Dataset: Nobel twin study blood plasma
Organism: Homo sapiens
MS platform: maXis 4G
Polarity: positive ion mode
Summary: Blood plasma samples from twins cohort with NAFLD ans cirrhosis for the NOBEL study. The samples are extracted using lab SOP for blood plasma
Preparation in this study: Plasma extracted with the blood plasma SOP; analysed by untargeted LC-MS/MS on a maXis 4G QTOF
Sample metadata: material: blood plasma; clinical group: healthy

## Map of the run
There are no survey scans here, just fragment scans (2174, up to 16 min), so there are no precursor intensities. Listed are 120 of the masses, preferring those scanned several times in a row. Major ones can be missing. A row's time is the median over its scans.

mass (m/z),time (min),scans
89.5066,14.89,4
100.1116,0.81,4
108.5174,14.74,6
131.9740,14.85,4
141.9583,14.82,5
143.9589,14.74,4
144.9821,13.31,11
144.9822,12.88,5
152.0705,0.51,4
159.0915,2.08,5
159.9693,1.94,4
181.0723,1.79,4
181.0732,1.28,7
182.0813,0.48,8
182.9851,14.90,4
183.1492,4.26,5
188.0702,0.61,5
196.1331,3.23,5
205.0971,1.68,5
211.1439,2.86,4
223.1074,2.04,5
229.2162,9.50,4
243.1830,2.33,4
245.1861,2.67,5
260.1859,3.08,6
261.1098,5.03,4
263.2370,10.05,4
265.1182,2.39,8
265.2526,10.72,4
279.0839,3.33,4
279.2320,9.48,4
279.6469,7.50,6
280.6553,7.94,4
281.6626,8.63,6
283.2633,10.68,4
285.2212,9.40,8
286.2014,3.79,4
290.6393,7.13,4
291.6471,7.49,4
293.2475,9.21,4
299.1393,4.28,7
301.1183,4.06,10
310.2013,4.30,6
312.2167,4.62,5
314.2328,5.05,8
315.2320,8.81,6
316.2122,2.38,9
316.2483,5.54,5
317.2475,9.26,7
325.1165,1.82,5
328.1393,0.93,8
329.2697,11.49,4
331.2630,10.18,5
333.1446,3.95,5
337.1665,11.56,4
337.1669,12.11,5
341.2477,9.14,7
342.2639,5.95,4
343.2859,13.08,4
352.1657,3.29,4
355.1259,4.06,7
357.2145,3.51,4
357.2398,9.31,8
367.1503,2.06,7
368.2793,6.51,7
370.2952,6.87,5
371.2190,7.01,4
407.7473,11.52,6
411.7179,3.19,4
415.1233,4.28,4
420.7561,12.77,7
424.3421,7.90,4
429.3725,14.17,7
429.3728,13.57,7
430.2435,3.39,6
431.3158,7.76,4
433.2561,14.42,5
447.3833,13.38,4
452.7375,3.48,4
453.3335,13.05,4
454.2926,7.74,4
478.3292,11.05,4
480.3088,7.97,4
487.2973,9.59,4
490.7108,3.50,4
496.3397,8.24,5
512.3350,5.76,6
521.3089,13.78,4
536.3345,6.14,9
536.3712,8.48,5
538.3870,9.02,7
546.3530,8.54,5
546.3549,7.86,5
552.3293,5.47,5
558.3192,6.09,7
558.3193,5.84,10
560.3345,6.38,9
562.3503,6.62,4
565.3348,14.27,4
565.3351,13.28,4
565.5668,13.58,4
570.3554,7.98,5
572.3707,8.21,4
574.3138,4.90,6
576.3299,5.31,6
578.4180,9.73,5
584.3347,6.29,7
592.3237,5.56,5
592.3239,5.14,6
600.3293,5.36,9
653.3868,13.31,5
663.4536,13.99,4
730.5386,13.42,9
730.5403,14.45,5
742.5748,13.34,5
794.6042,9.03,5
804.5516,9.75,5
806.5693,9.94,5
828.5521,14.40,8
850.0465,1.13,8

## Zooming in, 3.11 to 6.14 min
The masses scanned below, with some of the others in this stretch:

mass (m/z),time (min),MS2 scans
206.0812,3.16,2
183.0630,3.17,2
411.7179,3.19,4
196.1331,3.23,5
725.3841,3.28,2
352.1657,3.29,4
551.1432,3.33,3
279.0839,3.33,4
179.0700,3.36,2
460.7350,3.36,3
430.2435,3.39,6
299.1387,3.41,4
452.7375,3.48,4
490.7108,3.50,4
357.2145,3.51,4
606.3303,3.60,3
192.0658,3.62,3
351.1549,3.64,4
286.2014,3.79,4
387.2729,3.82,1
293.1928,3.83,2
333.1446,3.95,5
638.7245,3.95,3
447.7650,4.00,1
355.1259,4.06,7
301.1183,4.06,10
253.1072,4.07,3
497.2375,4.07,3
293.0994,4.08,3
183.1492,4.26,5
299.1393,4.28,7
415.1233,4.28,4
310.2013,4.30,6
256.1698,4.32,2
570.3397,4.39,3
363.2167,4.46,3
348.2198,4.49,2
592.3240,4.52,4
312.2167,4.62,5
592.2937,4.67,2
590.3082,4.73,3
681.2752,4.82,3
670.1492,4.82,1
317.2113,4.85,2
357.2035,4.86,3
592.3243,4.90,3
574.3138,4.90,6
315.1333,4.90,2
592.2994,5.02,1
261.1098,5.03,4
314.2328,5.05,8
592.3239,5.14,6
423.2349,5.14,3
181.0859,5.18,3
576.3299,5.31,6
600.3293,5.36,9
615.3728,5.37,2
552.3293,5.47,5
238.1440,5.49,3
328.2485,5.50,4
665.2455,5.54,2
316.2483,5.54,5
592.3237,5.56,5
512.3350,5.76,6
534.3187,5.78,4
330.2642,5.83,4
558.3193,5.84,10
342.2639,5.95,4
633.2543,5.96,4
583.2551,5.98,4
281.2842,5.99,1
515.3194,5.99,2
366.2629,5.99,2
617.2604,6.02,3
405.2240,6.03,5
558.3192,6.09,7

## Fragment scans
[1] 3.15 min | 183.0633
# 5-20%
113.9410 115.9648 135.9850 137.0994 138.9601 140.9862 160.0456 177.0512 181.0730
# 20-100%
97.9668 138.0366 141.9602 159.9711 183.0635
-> Reads as inorganic or metal-containing ion. This scan alone may not settle the call.

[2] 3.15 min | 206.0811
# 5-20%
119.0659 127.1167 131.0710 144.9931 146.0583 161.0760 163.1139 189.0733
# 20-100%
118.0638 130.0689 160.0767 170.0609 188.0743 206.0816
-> Composition C11H12NO3+; not identified further. This scan alone may not settle the call.

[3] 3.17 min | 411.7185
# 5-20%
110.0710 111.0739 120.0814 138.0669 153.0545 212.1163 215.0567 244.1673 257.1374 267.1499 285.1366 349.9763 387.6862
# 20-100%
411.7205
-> Fragments with one fitting formula: 153.0545 C8H9O3+, 110.0710 C5H8N3+.

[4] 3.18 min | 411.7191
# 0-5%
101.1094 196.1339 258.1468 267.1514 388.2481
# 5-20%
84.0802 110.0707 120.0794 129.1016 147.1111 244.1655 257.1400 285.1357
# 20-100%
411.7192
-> Fragments with one fitting formula: 110.0707 C5H8N3+, 84.0802 C5H10N+.

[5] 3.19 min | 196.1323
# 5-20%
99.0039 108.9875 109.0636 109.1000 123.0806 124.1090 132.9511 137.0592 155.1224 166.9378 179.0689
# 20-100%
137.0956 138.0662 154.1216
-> Composition C11H18NO2+; not identified further. This scan alone may not settle the call.
Peaks:
- 109.0636 C7H9O+ (C4H9NO lost)
- 123.0806 C8H11O+ (C3H7NO lost)
- 137.0592 C8H9O2+ (C3H9N lost)
- 137.0956 C9H13O+ (C2H5NO lost)
- 154.1216 C9H16NO+ (C2H2O lost)

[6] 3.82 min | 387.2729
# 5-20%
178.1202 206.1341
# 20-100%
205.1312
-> Composition C20H36N4NaO2+; not identified further.
Peaks:
- 178.1202 C9H17NNaO+
- 205.1312 C10H18N2NaO+ (C10H18N2O lost)

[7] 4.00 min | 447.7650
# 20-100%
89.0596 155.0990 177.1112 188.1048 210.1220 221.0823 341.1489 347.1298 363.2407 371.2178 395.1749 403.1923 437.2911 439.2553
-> Fragments with one fitting formula: 89.0596 C4H9O2+.

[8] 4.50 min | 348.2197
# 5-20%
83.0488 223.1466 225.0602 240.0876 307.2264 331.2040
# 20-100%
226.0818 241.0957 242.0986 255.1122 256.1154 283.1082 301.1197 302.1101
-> Fragments with one fitting formula: 83.0488 C5H7O+.

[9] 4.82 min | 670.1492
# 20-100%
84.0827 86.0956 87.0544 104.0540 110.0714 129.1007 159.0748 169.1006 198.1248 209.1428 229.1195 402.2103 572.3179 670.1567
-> Fragments with one fitting formula: 169.1006 C13H13+, 110.0714 C5H8N3+.

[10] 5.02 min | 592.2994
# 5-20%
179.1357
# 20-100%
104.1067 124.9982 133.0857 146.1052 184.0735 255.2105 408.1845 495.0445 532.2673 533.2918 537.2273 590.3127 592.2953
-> Fragments with one fitting formula: 133.0857 C6H13O3+, 104.1067 C5H14NO+.

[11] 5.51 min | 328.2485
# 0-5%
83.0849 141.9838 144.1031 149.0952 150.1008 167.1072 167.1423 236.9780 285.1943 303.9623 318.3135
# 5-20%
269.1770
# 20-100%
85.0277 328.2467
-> Composition C18H34NO4+; not identified further.
Peaks:
- 83.0849 C6H11+
- 85.0277 C4H5O2+
- 149.0952 C10H13O+
- 167.1072 C10H15O2+ (C8H19NO2 lost)
- 167.1423 C11H19O+ (C7H15NO3 lost)
- 328.2467 C18H34NO4+ precursor

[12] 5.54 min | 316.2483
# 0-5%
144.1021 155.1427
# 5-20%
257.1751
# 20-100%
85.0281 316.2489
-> CAR 10:0, C17H33NO4, [M+H]+; acylcarnitine by its class-specific fragments. Branching and the place of the chain on the backbone are not determined.
Peaks:
- 85.0281 C4H5O2+
- 144.1021 C7H14NO2+ (C10H20O2 lost)
- 155.1427 C10H19O+ (C7H15NO3 lost)
- 257.1751 C14H25O4+ (C3H9N lost)
- 316.2489 C17H34NO4+ precursor

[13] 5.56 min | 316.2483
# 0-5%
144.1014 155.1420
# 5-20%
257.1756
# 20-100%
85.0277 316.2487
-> acylcarnitine; CAR 10:0; C17H33NO4; [M+H]+.
Peaks:
- 85.0277 C4H5O2+
- 144.1014 C7H14NO2+ (C10H20O2 lost)
- 155.1420 C10H19O+ (C7H15NO3 lost)
- 316.2487 C17H34NO4+ precursor

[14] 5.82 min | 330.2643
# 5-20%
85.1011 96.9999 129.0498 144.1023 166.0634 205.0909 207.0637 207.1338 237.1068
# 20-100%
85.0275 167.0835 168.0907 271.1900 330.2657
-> [M+H]+ of CAR 11:0, C18H35NO4 (rule-based lipid annotation).
Peaks:
- 85.0275 C4H5O2+
- 85.1011 C6H13+
- 144.1023 C7H14NO2+ (C11H22O2 lost)
- 271.1900 C15H27O4+ (C3H9N lost)
- 330.2657 C18H36NO4+ precursor

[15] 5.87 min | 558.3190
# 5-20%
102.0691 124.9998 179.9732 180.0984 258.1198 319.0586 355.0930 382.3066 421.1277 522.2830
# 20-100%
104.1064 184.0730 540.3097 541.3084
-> C28H49NO8P+; most likely C28H48NO8P as [M+H]+. No structure assigned. Class: Glycerophospholipids.
Peaks:
- 104.1064 C5H14NO+
- 124.9998 C2H6O4P+
- 540.3097 C28H47NO7P+ (H2O lost)

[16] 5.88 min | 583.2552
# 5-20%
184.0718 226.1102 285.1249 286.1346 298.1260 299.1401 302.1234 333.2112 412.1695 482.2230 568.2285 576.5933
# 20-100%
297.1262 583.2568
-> C33H35N4O6+; most likely C33H34N4O6 as [M+H]+. No structure assigned.
Peaks:
- 226.1102 C14H14N2O+•
- 285.1249 C19H15N3+•
- 286.1346 C21H18O+•
- 297.1262 C22H17O+
- 298.1260 C12H18N4O5+•
- 299.1401 C20H17N3+•
- 412.1695 C30H22NO+
- 568.2285 C32H32N4O6+•
- 583.2568 C33H35N4O6+ precursor

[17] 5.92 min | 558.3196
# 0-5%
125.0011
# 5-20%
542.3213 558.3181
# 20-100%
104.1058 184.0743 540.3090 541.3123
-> Composition C28H49NO8P+; not identified further. This scan alone may not settle the call.

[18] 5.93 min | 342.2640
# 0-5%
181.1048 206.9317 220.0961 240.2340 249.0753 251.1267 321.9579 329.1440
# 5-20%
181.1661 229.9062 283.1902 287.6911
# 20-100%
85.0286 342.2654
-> Lipid: CAR 12:1 (C19H35NO4, [M+H]+).
Peaks:
- 85.0286 C4H5O2+
- 283.1902 C16H27O4+ (C3H9N lost)
- 342.2654 C19H36NO4+ precursor

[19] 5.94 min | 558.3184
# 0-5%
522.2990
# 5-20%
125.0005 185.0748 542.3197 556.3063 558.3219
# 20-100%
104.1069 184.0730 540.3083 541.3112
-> Composition C28H49NO8P+; not identified further. This scan alone may not settle the call.
Peaks:
- 104.1069 C5H14NO+
- 125.0005 C2H6O4P+
- 522.2990 C28H45NO6P+ (2 H2O lost)
- 540.3083 C28H47NO7P+ (H2O lost)
- 558.3219 C28H49NO8P+ precursor

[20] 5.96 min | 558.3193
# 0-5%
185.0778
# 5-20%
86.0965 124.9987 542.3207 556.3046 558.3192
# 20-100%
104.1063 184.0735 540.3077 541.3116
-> C28H49NO8P+; most likely C28H48NO8P as [M+H]+. No structure assigned. Class: Glycerophospholipids.
Peaks:
- 86.0965 C5H12N+
- 104.1063 C5H14NO+
- 124.9987 C2H6O4P+
- 540.3077 C28H47NO7P+ (H2O lost)
- 558.3192 C28H49NO8P+ precursor

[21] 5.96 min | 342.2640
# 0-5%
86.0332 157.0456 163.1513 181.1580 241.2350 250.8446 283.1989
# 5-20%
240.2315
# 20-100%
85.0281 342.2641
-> Composition C19H36NO4+; not identified further. Class: Fatty Acyls.
Peaks:
- 85.0281 C4H5O2+
- 181.1580 C12H21O+ (C7H15NO3 lost)
- 240.2315 C15H30NO+ (C4H6O3 lost)
- 342.2641 C19H36NO4+ precursor

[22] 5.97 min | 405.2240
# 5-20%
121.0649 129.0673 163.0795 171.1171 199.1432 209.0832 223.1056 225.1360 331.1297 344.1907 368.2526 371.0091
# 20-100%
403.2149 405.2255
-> Best ion formula, uncertain: C21H34NaO6+. This scan alone may not settle the call.

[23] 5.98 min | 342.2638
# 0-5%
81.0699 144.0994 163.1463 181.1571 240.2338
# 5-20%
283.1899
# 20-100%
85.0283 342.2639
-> Composition C19H36NO4+; not identified further. This scan alone may not settle the call.
Peaks:
- 81.0699 C6H9+
- 85.0283 C4H5O2+
- 283.1899 C16H27O4+ (C3H9N lost)
- 342.2639 C19H36NO4+ precursor

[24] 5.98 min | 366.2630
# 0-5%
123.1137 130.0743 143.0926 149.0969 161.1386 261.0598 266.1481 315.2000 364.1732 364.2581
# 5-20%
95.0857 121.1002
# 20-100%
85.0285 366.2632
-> Best ion formula, uncertain: C21H36NO4+.

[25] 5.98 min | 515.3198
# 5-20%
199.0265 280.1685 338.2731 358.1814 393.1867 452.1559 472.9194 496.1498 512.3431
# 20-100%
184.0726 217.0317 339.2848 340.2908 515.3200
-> Best ion formula, uncertain: C25H48NaO9+. This scan alone may not settle the call.

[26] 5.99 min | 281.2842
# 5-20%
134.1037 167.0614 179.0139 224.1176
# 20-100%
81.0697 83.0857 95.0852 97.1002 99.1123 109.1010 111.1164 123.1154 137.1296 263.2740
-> Best ion formula, uncertain: C19H37O+.

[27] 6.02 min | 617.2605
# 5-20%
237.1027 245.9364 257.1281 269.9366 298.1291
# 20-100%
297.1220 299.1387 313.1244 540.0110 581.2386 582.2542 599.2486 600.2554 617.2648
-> Losses from the precursor: H2O to 599.2486, 2 H2O to 581.2386.

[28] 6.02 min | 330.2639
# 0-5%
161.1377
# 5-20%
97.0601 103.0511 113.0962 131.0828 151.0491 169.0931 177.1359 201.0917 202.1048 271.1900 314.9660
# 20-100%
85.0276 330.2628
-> C18H36NO4+; most likely C18H35NO4 as [M+H]+. No structure assigned.

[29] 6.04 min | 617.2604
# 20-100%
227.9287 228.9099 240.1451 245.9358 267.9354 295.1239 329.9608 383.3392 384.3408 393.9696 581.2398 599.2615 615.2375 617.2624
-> Composition C33H37N4O8+; not identified further. This scan alone may not settle the call. Some main peaks are unassigned, so the spectrum may be mixed.

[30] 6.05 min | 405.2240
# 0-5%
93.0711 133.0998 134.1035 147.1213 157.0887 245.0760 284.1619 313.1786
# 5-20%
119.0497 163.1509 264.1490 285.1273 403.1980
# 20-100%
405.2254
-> Best ion formula, uncertain: C21H34NaO6+. This scan alone may not settle the call.

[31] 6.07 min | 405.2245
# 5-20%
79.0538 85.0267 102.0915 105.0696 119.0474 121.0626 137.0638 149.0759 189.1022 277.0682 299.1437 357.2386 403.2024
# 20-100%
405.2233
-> Best ion formula, uncertain: C21H34NaO6+. This scan alone may not settle the call.

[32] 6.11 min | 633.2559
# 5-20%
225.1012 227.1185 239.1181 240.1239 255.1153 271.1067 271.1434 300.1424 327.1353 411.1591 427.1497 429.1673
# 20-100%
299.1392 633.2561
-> Best ion formula, uncertain: C33H37N4O9+.
Peaks:
- 225.1012 C14H13N2O+
- 239.1181 C15H15N2O+
- 271.1067 C15H15N2O3+
- 271.1434 C16H19N2O2+
- 299.1392 C17H19N2O3+
- 411.1591 C27H23O4+
- 427.1497 C22H23N2O7+
- 633.2561 C33H37N4O9+ precursor

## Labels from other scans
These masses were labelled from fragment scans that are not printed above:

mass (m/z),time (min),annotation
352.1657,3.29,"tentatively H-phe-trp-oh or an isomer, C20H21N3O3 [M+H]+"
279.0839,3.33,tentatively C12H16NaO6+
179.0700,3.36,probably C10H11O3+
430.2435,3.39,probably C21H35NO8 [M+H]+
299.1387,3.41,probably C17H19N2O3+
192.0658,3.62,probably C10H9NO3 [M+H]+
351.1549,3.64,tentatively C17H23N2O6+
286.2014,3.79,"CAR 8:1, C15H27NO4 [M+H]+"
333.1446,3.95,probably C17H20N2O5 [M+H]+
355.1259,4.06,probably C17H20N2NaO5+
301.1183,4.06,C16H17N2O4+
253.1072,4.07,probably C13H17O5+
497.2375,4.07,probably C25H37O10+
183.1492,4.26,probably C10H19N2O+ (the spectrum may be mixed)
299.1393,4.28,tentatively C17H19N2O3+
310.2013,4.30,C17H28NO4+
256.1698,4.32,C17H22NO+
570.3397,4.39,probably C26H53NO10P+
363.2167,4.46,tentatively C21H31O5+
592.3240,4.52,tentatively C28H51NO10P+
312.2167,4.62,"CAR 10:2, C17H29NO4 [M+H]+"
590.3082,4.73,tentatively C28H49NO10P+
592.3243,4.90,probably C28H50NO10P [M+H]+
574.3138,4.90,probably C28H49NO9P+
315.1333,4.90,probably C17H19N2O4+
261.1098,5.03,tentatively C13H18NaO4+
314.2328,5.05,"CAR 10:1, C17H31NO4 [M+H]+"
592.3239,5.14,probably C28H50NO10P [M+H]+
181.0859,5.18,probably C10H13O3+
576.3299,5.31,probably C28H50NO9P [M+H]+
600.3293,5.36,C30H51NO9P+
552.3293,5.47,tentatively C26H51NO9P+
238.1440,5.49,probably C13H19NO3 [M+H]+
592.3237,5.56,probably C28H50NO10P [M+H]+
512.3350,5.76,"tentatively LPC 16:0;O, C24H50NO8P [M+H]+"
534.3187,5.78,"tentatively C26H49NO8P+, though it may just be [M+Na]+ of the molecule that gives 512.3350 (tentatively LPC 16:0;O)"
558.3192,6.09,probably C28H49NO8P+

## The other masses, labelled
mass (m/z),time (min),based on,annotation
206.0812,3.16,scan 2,probably C11H12NO3+
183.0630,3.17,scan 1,probably an inorganic or metal-containing ion
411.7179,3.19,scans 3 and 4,not assigned
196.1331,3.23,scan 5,probably C11H18NO2+
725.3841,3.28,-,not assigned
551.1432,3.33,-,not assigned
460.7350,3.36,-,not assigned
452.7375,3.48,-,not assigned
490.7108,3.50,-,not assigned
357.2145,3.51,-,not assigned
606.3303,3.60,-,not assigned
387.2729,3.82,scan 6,C20H36N4NaO2+
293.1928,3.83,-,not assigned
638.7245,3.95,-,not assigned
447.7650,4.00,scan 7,not assigned
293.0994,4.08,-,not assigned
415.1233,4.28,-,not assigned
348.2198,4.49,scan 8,not assigned
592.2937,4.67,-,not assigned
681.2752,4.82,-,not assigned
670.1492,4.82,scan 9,not assigned
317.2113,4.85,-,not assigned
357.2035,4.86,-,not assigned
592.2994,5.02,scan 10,not assigned
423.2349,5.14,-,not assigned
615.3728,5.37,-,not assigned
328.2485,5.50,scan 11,C18H34NO4+
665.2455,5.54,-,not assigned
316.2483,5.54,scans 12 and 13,"CAR 10:0, C17H33NO4 [M+H]+"
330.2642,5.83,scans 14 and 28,"CAR 11:0, C18H35NO4 [M+H]+"
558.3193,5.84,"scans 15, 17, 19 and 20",probably C28H48NO8P [M+H]+
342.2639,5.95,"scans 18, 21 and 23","CAR 12:1, C19H35NO4 [M+H]+"
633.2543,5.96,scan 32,tentatively C33H37N4O9+
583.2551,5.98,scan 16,probably C33H34N4O6 [M+H]+
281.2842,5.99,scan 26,tentatively C19H37O+
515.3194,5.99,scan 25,tentatively C25H48NaO9+
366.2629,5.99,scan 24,tentatively C21H36NO4+
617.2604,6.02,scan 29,probably C33H37N4O8+ (the spectrum may be mixed)
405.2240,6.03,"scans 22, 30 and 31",tentatively C21H34NaO6+